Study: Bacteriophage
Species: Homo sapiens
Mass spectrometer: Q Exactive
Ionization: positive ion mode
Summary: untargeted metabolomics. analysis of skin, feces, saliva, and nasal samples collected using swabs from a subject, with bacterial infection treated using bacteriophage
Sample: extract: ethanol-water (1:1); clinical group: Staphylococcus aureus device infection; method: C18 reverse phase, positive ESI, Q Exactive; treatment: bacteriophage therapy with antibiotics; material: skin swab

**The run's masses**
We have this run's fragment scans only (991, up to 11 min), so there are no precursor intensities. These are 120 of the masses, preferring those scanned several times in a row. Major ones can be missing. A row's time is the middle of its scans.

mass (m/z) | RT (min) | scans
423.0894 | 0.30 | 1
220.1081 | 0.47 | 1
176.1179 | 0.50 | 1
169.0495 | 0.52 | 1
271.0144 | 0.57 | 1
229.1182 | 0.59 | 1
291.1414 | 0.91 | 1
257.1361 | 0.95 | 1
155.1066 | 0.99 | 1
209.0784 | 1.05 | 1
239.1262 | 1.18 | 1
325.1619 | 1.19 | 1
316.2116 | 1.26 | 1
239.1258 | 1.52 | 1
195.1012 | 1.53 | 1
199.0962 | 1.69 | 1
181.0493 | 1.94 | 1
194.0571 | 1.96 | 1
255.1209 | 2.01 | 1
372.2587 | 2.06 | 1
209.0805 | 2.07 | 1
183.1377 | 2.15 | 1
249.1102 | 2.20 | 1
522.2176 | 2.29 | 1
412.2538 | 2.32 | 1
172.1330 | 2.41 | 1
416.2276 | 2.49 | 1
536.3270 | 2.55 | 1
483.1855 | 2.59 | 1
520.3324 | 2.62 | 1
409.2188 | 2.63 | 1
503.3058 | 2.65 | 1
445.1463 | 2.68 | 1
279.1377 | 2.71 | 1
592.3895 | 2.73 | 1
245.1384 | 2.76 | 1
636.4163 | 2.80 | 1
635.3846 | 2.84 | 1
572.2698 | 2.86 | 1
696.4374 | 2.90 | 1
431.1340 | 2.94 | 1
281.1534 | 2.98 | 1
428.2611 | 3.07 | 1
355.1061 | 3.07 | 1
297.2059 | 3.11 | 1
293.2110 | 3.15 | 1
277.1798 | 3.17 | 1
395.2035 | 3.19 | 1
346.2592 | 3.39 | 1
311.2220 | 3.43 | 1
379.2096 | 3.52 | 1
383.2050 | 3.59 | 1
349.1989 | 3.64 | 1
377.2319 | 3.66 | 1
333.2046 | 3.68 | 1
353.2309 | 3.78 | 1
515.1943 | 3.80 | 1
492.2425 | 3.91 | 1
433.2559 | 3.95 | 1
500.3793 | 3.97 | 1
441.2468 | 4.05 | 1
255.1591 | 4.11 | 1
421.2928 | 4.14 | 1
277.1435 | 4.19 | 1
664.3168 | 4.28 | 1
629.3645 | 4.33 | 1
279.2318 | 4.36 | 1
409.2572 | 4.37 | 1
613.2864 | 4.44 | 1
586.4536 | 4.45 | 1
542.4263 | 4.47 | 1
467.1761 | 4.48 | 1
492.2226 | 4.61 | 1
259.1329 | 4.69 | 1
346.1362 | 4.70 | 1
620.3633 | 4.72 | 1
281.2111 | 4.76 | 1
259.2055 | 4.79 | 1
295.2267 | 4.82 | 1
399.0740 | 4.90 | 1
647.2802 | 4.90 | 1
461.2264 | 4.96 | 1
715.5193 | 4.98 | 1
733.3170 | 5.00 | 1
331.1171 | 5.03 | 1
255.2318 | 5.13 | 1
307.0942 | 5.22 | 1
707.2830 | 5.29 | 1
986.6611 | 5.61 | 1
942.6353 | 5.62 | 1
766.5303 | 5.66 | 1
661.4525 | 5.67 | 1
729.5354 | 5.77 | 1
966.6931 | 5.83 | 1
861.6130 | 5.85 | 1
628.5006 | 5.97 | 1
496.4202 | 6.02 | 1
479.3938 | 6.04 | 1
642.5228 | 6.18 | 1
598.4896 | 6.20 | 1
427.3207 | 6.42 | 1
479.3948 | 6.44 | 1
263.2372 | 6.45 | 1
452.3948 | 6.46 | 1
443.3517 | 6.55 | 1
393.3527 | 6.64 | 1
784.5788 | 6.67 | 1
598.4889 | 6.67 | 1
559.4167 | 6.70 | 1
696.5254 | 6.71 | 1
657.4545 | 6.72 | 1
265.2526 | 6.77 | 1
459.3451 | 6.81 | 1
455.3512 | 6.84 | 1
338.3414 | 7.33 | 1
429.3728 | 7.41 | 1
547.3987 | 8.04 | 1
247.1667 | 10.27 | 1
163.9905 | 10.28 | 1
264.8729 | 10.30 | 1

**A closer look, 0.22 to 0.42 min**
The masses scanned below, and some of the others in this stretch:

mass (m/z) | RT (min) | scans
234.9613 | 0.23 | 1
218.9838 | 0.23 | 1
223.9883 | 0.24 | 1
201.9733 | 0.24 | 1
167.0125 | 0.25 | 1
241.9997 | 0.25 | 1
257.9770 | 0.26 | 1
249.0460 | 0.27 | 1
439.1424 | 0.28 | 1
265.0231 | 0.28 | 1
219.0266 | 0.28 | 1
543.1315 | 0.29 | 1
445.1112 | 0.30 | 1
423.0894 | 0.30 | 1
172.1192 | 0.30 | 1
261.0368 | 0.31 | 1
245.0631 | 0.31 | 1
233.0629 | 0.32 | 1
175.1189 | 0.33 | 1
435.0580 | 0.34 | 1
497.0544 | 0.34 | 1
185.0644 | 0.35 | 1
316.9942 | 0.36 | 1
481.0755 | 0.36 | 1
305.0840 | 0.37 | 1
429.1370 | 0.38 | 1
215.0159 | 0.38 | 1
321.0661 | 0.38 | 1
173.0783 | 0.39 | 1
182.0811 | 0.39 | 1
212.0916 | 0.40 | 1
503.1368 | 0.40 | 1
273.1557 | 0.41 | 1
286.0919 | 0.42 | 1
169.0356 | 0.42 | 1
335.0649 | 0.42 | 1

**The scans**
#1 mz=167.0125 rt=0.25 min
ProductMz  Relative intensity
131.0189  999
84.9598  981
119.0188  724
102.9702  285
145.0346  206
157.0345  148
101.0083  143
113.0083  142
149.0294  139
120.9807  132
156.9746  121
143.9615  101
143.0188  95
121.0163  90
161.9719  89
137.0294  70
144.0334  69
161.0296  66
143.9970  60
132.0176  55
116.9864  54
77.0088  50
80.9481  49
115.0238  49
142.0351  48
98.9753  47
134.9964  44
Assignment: Reads as metal adduct ion.

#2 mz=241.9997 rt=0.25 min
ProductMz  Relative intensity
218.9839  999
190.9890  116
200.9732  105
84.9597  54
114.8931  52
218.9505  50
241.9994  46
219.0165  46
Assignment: Reads as inorganic or metal-containing ion.

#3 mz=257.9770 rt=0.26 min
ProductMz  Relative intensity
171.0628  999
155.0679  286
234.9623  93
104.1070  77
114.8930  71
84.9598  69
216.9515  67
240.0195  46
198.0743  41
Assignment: Reads as inorganic or metal-containing ion. A better scan would help confirm this.

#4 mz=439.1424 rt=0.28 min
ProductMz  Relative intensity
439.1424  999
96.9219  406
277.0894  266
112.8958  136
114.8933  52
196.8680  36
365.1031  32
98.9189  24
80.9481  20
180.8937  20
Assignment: Precursor loses C6H10O5 to 277.0894. Likely formula C15H28O13 ([M+Na]+, ion C15H28NaO13+).

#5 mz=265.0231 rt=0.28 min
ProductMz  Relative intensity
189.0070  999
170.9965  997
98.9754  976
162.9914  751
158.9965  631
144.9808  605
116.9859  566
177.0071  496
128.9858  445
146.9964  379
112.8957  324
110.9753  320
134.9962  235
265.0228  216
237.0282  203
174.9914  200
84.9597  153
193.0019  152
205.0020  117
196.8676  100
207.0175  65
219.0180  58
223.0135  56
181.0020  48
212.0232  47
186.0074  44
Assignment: Likely calcium adduct ion: CaC7H13O8+.

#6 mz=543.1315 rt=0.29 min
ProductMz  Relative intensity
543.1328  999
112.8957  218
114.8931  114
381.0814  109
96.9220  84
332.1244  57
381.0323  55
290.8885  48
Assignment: Tentative composition C21H28NaO15+. A better scan would help confirm this.

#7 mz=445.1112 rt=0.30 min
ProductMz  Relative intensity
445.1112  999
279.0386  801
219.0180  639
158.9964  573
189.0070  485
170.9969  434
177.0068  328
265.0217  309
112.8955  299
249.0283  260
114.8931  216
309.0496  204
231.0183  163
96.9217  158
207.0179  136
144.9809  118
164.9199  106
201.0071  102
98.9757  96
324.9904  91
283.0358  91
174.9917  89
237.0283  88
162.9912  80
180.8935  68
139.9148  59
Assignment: Reads as metal adduct ion.

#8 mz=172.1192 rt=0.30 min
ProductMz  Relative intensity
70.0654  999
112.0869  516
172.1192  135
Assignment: Assigned product ions: 112.0869 C5H10N3+, 70.0654 C4H8N+. Likely formula C6H13N5O ([M+H]+, ion C6H14N5O+).

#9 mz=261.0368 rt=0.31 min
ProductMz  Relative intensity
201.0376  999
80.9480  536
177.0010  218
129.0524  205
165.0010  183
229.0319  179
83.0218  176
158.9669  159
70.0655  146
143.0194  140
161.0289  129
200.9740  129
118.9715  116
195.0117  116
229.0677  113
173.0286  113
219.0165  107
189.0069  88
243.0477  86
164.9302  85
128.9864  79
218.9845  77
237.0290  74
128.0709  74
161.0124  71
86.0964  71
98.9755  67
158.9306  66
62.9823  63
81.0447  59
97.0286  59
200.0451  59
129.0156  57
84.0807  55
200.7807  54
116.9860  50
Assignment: Low-mass fragments fit 128.0709 C6H10NO2+, 97.0286 C5H5O2+, 84.0807 C5H10N+, 81.0447 C4H5N2+, 70.0655 C4H8N+. Formula: undetermined. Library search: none.

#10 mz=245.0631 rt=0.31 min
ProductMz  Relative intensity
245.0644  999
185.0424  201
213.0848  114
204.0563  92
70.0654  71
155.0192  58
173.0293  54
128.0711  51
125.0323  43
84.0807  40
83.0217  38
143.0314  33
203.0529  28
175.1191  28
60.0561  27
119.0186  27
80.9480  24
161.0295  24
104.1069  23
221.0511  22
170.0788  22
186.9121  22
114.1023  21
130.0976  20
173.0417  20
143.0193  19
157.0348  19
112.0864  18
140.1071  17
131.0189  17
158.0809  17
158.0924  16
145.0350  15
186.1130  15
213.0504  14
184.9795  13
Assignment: Precursor loses C2H2O to 203.0529, C2H4O2 to 185.0424. Low-mass fragments fit 70.0654 C4H8N+. Often a marker: 70.0654 (proline immonium); isomers are possible. Formula: undetermined. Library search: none.

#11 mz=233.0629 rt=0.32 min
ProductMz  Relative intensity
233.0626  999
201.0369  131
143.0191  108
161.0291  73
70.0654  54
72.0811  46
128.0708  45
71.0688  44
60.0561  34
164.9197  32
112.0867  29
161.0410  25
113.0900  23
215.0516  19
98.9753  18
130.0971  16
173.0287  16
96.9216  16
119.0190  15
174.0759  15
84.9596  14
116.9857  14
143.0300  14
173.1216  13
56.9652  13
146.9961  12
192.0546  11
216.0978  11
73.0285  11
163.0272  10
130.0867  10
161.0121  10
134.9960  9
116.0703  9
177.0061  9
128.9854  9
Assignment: Precursor loses H2O to 215.0516, CH4O to 201.0369. Low-mass fragments fit 128.0708 C6H10NO2+, 73.0285 C3H5O2+, 70.0654 C4H8N+. Often a marker: 70.0654 (proline immonium); isomers are possible. Formula: undetermined. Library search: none.

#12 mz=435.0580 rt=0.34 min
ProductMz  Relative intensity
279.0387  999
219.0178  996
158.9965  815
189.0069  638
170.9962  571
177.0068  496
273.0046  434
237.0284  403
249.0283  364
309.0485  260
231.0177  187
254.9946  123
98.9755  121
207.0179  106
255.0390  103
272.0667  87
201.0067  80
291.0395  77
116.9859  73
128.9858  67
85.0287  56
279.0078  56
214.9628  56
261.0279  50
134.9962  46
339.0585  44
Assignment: Reads as metal adduct ion.

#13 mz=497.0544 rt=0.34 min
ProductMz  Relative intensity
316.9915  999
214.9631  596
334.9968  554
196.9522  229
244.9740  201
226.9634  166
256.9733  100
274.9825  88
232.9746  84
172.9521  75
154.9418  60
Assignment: Reads as inorganic or metal-containing ion.

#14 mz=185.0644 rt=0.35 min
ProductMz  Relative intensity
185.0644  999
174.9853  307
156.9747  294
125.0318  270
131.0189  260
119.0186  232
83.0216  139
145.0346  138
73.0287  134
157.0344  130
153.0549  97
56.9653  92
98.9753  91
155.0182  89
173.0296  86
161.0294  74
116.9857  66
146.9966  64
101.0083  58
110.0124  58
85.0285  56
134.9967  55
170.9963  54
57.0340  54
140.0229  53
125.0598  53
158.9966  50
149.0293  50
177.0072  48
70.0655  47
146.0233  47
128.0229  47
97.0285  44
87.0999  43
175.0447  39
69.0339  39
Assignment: Precursor loses C2H4 to 157.0344. Composition C4H10N4NaO3+; not identified further. A better scan would help confirm this.

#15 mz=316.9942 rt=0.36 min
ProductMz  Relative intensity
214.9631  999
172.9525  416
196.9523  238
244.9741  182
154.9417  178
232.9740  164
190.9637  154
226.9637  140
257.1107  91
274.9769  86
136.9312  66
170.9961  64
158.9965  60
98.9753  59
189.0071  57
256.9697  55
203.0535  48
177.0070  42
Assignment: Reads as inorganic or metal-containing ion.

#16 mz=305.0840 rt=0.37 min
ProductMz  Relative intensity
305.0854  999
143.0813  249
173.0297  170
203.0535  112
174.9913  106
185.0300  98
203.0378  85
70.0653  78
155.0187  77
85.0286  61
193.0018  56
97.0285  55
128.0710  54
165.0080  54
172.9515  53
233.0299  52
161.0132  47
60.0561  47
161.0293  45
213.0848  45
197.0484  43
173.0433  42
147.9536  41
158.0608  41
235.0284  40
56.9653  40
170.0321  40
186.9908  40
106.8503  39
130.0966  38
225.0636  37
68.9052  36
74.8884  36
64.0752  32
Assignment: Low-mass fragments fit 143.0813 C6H11N2O2+, 97.0285 C5H5O2+, 85.0286 C4H5O2+, 70.0653 C4H8N+. Often a marker: 70.0653 (proline immonium); isomers are possible. Formula: undetermined. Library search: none.

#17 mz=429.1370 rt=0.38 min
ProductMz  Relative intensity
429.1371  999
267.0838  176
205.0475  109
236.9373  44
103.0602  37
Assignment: Precursor loses C6H10O5 to 267.0838. Tentative composition C17H26NaO11+. A better scan would help confirm this.

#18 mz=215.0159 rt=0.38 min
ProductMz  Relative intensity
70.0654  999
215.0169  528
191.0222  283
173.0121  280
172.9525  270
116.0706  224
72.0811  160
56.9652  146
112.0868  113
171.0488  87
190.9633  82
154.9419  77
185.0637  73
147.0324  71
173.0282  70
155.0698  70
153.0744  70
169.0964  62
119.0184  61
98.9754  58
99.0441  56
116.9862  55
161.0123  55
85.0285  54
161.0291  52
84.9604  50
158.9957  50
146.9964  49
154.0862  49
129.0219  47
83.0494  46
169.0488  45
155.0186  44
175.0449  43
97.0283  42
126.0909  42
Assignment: Low-mass fragments fit 85.0285 C4H5O2+. Formula: undetermined. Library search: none.

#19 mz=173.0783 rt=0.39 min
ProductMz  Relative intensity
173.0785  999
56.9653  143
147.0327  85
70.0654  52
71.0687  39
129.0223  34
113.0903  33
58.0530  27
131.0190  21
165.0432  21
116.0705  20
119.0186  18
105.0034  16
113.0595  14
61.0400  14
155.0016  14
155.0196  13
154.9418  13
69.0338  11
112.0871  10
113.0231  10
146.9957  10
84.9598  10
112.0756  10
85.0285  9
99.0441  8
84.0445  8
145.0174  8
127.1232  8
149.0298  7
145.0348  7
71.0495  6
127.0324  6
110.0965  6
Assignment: Low-mass fragments fit 116.0705 C5H10NO2+, 113.0231 C5H5O3+, 112.0871 C5H10N3+, 99.0441 C5H7O2+, 70.0654 C4H8N+. Often a marker: 70.0654 (proline immonium); isomers are possible. Formula: undetermined. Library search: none.

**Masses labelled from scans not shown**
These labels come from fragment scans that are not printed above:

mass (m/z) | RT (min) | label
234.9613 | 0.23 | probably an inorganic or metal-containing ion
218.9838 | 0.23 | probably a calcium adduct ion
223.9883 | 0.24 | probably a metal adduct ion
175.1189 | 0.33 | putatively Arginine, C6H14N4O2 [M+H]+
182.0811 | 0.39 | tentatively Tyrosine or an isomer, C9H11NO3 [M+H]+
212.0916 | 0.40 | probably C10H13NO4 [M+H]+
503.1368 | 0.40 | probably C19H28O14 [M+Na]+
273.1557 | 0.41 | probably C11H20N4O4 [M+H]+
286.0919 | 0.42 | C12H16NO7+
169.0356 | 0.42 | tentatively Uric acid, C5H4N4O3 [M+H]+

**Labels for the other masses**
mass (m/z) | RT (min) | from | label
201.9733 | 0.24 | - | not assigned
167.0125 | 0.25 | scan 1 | probably a metal adduct ion
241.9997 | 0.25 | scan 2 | probably an inorganic or metal-containing ion
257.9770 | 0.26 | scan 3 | probably an inorganic or metal-containing ion
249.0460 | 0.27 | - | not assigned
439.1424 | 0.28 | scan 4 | probably C15H28O13 [M+Na]+
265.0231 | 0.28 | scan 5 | probably a calcium adduct ion
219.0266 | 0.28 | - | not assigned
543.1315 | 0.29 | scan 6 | tentatively C21H28NaO15+
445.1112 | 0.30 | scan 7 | probably a metal adduct ion
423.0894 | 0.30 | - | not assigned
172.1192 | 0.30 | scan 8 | probably C6H13N5O [M+H]+
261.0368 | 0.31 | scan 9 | not assigned
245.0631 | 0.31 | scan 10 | not assigned
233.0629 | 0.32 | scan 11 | not assigned
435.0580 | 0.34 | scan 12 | probably a metal adduct ion
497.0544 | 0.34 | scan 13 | probably an inorganic or metal-containing ion
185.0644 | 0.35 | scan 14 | probably C4H10N4NaO3+
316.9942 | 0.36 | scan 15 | probably an inorganic or metal-containing ion
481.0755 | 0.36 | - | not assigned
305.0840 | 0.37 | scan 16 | not assigned
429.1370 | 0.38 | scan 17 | tentatively C17H26NaO11+
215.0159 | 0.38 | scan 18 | not assigned
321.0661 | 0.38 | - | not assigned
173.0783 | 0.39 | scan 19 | not assigned
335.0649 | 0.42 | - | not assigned